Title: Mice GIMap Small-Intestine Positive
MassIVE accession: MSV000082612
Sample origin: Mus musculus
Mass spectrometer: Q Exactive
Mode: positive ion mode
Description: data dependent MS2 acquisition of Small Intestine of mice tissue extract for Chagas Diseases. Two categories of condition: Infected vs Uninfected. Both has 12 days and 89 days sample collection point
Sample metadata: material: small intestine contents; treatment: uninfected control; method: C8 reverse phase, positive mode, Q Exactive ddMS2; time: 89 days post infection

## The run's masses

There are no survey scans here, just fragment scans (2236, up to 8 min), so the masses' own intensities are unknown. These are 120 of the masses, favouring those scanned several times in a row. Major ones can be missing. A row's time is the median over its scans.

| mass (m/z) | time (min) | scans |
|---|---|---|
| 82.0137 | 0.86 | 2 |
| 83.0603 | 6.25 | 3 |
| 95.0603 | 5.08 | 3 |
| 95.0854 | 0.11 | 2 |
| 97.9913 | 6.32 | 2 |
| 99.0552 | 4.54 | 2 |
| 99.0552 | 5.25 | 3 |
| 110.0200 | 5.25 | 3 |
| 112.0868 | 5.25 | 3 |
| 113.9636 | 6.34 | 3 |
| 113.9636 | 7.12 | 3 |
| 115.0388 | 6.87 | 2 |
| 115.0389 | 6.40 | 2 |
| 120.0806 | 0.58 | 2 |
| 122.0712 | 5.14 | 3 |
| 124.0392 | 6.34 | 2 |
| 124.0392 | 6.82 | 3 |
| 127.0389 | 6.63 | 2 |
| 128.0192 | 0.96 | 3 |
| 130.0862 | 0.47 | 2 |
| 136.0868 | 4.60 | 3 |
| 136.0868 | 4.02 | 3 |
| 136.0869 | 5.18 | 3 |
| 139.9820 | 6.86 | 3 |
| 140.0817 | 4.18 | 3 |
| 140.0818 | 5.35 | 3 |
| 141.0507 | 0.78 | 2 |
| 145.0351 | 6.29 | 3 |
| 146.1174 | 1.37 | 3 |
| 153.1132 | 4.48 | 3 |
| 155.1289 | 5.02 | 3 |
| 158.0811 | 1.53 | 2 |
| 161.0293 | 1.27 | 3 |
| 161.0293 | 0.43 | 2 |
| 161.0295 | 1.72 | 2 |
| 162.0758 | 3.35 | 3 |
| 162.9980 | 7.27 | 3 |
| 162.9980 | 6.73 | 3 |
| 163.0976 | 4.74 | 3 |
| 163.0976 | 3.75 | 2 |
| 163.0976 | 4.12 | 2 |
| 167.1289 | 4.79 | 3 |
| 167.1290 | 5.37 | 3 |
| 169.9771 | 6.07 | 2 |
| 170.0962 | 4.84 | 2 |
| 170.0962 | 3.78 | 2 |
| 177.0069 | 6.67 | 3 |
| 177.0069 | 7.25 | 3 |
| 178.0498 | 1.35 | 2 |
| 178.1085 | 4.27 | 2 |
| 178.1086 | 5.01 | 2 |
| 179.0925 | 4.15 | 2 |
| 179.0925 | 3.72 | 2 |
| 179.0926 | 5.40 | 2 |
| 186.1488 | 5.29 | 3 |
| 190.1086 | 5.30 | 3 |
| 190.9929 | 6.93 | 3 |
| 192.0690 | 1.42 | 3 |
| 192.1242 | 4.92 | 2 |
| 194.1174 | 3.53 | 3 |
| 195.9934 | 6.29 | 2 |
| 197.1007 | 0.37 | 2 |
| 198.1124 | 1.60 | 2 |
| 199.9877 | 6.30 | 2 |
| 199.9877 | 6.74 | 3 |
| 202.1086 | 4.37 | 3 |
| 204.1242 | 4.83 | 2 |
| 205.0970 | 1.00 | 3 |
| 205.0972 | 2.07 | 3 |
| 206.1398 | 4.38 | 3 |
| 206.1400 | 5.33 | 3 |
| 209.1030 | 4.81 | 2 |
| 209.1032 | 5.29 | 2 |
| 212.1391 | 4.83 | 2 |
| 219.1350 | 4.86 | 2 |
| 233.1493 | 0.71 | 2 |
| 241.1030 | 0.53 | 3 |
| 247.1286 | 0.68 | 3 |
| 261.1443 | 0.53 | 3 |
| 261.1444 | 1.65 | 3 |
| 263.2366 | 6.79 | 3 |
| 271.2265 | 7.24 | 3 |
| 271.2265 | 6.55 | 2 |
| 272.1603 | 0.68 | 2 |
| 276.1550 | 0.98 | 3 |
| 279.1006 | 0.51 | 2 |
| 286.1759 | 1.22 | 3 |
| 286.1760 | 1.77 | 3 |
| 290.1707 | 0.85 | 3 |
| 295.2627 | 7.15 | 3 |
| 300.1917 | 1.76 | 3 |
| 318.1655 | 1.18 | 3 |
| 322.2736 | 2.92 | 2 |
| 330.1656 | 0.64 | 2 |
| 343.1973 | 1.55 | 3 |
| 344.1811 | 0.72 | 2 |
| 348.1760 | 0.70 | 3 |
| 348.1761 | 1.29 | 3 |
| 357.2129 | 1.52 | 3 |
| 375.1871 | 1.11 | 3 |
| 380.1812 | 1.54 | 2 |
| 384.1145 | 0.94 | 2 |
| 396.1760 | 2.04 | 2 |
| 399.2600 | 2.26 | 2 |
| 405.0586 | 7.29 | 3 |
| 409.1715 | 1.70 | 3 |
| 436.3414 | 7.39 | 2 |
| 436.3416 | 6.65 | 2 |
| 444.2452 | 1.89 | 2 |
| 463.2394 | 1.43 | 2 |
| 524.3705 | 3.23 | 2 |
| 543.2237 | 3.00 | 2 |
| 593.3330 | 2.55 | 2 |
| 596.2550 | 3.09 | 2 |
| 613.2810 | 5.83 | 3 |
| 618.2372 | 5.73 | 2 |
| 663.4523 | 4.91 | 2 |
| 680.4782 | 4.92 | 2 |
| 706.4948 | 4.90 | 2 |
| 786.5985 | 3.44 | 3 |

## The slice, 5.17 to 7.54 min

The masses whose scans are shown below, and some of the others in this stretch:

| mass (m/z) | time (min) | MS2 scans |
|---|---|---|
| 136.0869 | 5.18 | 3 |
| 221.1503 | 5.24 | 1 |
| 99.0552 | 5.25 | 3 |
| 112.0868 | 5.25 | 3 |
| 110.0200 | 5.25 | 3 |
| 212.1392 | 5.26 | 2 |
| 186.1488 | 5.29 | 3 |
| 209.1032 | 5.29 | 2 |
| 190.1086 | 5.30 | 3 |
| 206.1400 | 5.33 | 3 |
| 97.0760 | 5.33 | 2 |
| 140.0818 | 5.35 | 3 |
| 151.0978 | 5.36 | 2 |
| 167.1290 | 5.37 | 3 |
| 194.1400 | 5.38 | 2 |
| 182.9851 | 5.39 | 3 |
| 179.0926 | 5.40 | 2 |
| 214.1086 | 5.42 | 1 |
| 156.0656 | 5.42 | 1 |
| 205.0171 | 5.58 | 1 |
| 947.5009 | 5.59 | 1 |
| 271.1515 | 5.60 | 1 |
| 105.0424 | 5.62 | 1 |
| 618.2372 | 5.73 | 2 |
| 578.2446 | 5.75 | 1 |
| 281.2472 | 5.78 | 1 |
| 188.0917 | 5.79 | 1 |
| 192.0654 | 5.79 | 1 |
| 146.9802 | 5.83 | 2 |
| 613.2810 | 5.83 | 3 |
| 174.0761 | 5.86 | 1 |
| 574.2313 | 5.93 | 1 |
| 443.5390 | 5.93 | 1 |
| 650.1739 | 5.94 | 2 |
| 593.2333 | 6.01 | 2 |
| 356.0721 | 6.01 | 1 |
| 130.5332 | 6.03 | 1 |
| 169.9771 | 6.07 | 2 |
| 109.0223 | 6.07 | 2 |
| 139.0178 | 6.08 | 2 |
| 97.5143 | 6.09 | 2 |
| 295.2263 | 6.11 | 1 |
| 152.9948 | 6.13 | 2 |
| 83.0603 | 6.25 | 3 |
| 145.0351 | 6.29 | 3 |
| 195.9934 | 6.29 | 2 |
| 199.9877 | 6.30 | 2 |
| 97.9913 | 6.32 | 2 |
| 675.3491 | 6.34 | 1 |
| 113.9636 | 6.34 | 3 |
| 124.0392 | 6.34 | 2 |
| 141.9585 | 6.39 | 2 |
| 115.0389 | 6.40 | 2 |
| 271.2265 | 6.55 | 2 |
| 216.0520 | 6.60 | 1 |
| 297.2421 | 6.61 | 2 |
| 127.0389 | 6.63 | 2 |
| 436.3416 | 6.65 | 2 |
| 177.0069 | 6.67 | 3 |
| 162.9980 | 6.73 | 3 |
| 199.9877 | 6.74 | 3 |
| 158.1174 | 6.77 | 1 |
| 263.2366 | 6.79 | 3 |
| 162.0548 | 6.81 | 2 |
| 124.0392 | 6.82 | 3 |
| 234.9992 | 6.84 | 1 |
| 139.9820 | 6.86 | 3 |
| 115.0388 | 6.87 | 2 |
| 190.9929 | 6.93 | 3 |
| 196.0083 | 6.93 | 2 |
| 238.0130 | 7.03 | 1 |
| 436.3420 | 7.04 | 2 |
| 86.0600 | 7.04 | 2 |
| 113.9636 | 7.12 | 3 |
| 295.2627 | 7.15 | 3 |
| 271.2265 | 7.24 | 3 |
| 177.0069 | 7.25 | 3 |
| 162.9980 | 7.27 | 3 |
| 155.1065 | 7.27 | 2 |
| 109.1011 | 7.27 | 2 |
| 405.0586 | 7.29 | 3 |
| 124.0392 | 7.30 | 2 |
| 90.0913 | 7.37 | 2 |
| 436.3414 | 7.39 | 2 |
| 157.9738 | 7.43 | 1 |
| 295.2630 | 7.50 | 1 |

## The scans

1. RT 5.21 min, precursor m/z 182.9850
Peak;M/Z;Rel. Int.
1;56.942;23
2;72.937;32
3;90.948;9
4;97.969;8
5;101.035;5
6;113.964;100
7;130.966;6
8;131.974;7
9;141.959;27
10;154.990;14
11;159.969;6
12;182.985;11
Likely iron adduct ion: FeC5H7N2O2+.

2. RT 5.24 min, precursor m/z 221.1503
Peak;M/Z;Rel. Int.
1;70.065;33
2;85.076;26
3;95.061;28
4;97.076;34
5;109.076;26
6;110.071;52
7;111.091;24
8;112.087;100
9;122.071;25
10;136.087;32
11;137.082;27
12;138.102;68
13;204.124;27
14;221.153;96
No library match. Ranked ion formulas (unconfirmed): C10H17N6+, score 0.53. Precursor loses NH3 to 204.124. Low-mass fragments fit 138.102 C7H12N3+, 136.087 C7H10N3+, 112.087 C5H10N3+, 110.071 C5H8N3+, 70.065 C4H8N+. Possible markers: 110.071 (histidine immonium), 70.065 (proline immonium).

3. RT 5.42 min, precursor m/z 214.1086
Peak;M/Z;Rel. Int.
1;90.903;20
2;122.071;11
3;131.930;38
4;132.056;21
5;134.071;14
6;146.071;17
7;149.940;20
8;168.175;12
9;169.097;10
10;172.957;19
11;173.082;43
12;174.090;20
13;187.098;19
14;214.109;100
Ion formula probably C11H12N5+.

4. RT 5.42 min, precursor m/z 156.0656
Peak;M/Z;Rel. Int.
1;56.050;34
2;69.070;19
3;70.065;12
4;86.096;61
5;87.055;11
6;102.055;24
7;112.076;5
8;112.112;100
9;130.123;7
Ion formula probably C7H10NO3+. Much of the strong signal is not assigned to this ion.

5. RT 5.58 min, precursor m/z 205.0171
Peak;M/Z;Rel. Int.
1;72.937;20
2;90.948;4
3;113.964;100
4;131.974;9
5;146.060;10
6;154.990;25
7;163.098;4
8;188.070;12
Likely iron adduct ion: FeC7H9N4+.

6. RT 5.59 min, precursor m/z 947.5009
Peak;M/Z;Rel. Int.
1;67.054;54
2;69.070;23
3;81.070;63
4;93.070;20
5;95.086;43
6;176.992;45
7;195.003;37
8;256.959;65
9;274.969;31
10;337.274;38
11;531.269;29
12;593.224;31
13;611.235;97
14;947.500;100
Likely CCCCCC=CCC=CCCCCCCCC(=O)OCC(O)COP(=O)(O)OCC(O)COP(=O)(O)OCC(O)COC(=O)CCCCCCCC=CCC=CCCCCC or a close isomer (C45H82O15P2, [M+Na]+).

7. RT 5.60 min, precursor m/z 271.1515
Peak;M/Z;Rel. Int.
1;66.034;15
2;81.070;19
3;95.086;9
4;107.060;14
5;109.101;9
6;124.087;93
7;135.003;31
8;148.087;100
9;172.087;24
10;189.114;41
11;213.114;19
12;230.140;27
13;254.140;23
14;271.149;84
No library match. No formula scored well. Low-mass fragments fit 148.087 C8H10N3+, 124.087 C6H10N3+, 107.060 C6H7N2+, 81.070 C6H9+, 66.034 C4H4N+.

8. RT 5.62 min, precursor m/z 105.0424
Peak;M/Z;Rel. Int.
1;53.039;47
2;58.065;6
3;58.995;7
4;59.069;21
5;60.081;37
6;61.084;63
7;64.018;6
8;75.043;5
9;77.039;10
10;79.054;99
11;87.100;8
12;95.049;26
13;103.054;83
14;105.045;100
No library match. No formula scored well. Low-mass fragments fit 53.039 C4H5+.

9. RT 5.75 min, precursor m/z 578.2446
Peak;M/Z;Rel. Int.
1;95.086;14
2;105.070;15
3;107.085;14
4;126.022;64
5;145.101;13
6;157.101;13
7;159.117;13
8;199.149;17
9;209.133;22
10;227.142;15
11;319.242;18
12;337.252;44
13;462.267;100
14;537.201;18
Ion formula C26H44NO9S2+; adduct and structure open.

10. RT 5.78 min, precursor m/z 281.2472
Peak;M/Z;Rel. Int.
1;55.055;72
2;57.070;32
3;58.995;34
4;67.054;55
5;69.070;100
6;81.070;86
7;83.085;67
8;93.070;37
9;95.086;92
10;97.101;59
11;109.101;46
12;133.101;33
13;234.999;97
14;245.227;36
Ion formula C18H33O2+; adduct and structure open. Class: Fatty Acyls.

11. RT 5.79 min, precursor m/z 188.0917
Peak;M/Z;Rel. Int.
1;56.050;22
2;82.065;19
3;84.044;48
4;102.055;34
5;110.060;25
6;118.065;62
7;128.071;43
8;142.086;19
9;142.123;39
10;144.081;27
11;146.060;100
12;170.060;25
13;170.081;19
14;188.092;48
Ion formula probably C8H14NO4+.

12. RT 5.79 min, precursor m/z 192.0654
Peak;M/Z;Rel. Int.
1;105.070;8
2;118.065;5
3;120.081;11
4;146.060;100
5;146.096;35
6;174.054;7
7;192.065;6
Ion C10H10NO3+, likely [M+H]+ of C10H9NO3; structure open.
Structure candidates for C10H9NO3 [M+H]+, most likely first:
  (2-oxo-2,3-dihydro-1H-indol-3-yl)acetic acid, O=C(O)CC1C(O)=Nc2ccccc21, p=24%
  5-hydroxyindole-3-acetic acid, O=C(O)Cc1c[nH]c2ccc(O)cc12, p=10%
  something else, p=66%

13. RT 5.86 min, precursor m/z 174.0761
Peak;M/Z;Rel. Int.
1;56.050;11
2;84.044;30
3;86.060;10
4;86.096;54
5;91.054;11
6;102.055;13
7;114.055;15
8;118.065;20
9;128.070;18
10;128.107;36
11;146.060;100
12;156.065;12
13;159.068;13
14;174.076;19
Ion formula C7H12NO4+; adduct and structure open.

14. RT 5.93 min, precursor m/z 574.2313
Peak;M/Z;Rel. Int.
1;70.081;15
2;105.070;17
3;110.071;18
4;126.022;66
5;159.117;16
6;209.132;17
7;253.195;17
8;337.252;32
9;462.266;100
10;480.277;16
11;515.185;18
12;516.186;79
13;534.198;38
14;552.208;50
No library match. No formula scored well. Low-mass fragments fit 159.117 C12H15+, 110.071 C5H8N3+, 105.070 C8H9+. Possible markers: 110.071 (histidine immonium).

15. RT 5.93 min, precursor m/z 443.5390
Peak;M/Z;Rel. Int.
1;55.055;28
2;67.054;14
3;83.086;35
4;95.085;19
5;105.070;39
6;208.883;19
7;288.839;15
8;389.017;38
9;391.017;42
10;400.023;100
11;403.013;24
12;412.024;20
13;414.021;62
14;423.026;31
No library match. No formula scored well. Low-mass fragments fit 105.070 C8H9+, 95.085 C7H11+, 83.086 C6H11+, 67.054 C5H7+, 55.055 C4H7+.

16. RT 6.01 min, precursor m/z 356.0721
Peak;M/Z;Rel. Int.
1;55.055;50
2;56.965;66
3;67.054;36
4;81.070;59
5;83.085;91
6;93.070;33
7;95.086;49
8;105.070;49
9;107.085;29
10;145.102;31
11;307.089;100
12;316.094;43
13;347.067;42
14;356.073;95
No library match. No formula scored well. Low-mass fragments fit 105.070 C8H9+, 95.086 C7H11+, 83.085 C6H11+, 81.070 C6H9+, 55.055 C4H7+.

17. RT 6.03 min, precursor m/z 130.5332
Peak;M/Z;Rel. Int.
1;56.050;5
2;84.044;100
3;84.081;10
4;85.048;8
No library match. No formula scored well.

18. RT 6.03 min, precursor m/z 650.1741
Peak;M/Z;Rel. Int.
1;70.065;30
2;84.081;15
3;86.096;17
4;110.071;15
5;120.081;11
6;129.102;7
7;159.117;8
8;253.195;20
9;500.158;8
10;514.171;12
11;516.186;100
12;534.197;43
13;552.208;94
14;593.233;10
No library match. No formula scored well. Low-mass fragments fit 120.081 C8H10N+, 110.071 C5H8N3+, 86.096 C5H12N+, 84.081 C5H10N+, 70.065 C4H8N+. Possible markers: 110.071 (histidine immonium), 86.096 (leucine or isoleucine immonium), 70.065 (proline immonium).

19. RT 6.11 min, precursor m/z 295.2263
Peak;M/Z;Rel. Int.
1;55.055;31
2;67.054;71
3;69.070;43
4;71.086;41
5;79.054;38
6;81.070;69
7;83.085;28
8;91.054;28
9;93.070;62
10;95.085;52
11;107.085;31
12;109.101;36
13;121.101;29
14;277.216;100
A weak lead: FA 18:3;O, C18H30O3, [M+H]+.

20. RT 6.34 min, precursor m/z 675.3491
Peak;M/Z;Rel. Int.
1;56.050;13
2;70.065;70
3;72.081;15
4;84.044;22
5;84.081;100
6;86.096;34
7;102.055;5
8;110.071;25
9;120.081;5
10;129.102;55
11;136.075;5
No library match. Ranked ion formulas (unconfirmed): C36H47N6O7+, score 0.12. Low-mass fragments fit 129.102 C6H13N2O+, 110.071 C5H8N3+, 86.096 C5H12N+, 84.081 C5H10N+, 70.065 C4H8N+. Possible markers: 110.071 (histidine immonium), 86.096 (leucine or isoleucine immonium), 84.081 (lysine or pipecolate immonium).

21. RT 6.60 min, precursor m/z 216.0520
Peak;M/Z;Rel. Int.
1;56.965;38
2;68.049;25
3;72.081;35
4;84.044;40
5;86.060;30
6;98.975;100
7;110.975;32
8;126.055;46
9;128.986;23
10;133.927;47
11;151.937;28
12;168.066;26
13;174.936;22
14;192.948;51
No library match. No formula scored well. Low-mass fragments fit 168.066 C8H10NO3+, 126.055 C6H8NO2+, 86.060 C4H8NO+, 84.044 C4H6NO+, 72.081 C4H10N+. Possible markers: 84.044 (glutamate or glutamine fragment).

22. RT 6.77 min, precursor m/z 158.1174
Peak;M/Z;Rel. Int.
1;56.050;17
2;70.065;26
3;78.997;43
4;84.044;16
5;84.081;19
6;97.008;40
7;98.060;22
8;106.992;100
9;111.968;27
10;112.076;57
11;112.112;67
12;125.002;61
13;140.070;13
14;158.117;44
Ion formula C8H16NO2+; adduct and structure open.

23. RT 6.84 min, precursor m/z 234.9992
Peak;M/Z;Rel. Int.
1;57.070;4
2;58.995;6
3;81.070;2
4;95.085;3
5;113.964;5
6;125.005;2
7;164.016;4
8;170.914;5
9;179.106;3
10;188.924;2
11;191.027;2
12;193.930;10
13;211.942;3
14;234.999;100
Ion C10H7N2OS2+, likely [M+H]+ of C10H6N2OS2; structure open.

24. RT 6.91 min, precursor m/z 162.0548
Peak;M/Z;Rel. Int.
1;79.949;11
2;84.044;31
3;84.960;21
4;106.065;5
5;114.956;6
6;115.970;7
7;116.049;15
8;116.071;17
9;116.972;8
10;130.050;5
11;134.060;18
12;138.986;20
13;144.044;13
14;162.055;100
Ion formula C9H8NO2+; adduct and structure open.

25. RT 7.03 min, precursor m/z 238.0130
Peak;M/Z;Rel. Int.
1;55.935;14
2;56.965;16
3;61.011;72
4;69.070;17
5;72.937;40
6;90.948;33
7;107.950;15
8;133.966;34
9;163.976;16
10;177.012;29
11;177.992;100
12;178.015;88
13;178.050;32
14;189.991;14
Likely iron adduct ion: FeC6H14O6+.

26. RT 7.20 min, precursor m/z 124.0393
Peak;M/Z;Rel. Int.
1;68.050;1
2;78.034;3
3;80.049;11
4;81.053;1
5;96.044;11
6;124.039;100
Likely nicotinic acid, O=C(O)c1cccnc1 or a close isomer (C6H5NO2, [M+H]+).
Structure candidates for C6H5NO2 [M+H]+, most likely first:
  nicotinic acid, O=C(O)c1cccnc1, p=40%
  Isonicotinic acid, O=C(O)c1ccncc1, p=7%
  1,4-dihydrofuro[3,4-b]pyrrol-6-one, O=C1OCc2cc[nH]c21, p=3%
  something else, p=50%

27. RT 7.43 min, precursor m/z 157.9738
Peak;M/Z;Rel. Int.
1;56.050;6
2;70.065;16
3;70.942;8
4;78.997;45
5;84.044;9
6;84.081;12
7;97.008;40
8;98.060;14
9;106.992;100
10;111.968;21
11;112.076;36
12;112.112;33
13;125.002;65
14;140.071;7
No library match. No formula scored well. Precursor loses CH2O2 to 111.968.

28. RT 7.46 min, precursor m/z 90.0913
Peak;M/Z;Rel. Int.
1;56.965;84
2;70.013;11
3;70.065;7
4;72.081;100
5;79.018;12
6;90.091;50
Ion C4H12NO+, likely [M+H]+ of C4H11NO; structure open.

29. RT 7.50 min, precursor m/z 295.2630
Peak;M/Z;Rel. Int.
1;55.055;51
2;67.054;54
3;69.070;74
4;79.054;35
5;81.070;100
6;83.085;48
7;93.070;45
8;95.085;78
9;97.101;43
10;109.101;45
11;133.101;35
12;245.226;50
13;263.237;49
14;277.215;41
A weak lead: FA 18:1;O methyl ester, C19H36O3, [M+H-H2O]+.

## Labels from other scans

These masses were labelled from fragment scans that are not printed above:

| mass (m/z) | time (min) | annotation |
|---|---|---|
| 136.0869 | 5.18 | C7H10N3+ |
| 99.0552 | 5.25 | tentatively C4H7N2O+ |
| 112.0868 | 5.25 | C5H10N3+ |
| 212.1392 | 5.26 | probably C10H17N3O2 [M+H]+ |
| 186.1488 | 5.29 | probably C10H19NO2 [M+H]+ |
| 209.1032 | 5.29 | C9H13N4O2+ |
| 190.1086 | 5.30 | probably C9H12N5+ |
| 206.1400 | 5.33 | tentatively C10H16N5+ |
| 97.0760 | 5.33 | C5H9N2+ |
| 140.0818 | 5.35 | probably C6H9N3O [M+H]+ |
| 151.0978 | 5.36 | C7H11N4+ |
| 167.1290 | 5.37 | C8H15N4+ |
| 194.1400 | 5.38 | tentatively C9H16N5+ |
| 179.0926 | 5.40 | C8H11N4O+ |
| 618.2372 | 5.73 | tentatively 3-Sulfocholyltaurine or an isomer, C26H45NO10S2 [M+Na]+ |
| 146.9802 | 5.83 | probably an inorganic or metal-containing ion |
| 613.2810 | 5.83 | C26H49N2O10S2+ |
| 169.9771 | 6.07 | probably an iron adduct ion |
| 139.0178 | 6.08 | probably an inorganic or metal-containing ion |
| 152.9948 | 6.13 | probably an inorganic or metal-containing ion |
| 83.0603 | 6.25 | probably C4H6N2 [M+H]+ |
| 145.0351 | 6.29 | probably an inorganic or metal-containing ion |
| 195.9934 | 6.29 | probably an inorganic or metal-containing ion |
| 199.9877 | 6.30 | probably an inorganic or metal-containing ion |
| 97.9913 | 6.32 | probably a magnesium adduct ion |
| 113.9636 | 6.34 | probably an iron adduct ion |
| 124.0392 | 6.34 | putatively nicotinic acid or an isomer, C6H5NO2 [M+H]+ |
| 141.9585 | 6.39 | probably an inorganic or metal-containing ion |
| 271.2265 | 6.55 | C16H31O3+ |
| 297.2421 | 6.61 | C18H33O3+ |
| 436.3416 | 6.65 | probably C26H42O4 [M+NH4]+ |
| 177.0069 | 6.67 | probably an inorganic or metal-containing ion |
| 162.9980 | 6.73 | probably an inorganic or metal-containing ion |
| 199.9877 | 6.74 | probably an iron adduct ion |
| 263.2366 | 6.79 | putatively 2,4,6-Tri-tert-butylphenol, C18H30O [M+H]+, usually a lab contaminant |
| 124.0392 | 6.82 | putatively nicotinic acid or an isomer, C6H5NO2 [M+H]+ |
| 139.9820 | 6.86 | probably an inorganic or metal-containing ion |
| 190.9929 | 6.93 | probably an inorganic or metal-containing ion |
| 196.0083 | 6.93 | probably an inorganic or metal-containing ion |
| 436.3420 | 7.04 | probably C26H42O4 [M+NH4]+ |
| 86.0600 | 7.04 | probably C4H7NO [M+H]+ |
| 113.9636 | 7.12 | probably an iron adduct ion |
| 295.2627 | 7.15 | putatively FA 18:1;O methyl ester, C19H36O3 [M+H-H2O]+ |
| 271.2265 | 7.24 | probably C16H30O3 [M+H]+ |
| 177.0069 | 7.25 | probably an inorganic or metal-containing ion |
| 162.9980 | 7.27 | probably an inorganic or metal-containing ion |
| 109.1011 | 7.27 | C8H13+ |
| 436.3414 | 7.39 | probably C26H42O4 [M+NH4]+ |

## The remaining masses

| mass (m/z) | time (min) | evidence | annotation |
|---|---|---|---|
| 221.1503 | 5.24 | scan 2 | no label |
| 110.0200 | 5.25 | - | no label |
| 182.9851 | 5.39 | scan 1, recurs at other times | probably an iron adduct ion (perhaps background, or a peak's tail) |
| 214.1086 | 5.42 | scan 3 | tentatively C11H12N5+ |
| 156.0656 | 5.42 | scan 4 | tentatively C7H10NO3+ (the spectrum may be mixed) |
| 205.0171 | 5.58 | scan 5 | probably an iron adduct ion |
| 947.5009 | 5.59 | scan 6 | likely CCCCCC=CCC=CCCCCCCCC(=O)OCC(O)COP(=O)(O)OCC(O)COP(=O)(O)OCC(O)COC(=O)CCCCCCCC=CCC=CCCCCC or an isomer, C45H82O15P2 [M+Na]+ |
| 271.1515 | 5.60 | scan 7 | no label |
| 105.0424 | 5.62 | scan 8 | no label |
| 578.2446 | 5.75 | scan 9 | C26H44NO9S2+ |
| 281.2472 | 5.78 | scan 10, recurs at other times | C18H33O2+ (perhaps background, or a peak's tail) |
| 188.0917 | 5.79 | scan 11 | tentatively C8H14NO4+ |
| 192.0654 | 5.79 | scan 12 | probably C10H9NO3 [M+H]+ |
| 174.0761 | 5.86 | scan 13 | probably C7H12NO4+ |
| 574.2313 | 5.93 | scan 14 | no label |
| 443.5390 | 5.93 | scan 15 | no label |
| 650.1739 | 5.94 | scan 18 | no label |
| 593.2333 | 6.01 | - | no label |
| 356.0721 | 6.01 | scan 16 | no label |
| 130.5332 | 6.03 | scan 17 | no label |
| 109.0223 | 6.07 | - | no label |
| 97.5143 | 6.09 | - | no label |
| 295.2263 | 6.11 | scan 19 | tentatively FA 18:3;O, C18H30O3 [M+H]+ |
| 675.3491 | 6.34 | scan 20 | no label |
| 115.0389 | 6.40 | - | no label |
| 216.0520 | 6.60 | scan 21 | no label |
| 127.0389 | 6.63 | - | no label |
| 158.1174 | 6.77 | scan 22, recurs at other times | probably C8H16NO2+ (perhaps background, or a peak's tail) |
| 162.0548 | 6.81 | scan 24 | probably C9H8NO2+ |
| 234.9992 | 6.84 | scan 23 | probably C10H6N2OS2 [M+H]+ |
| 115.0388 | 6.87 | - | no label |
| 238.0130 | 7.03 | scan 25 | probably an iron adduct ion |
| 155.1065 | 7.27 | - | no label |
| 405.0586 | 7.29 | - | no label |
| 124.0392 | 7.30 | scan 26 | likely nicotinic acid or an isomer, C6H5NO2 [M+H]+ |
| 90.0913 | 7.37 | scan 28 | probably C4H11NO [M+H]+ |
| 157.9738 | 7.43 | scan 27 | no label |
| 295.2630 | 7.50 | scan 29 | tentatively FA 18:1;O methyl ester, C19H36O3 [M+H-H2O]+ |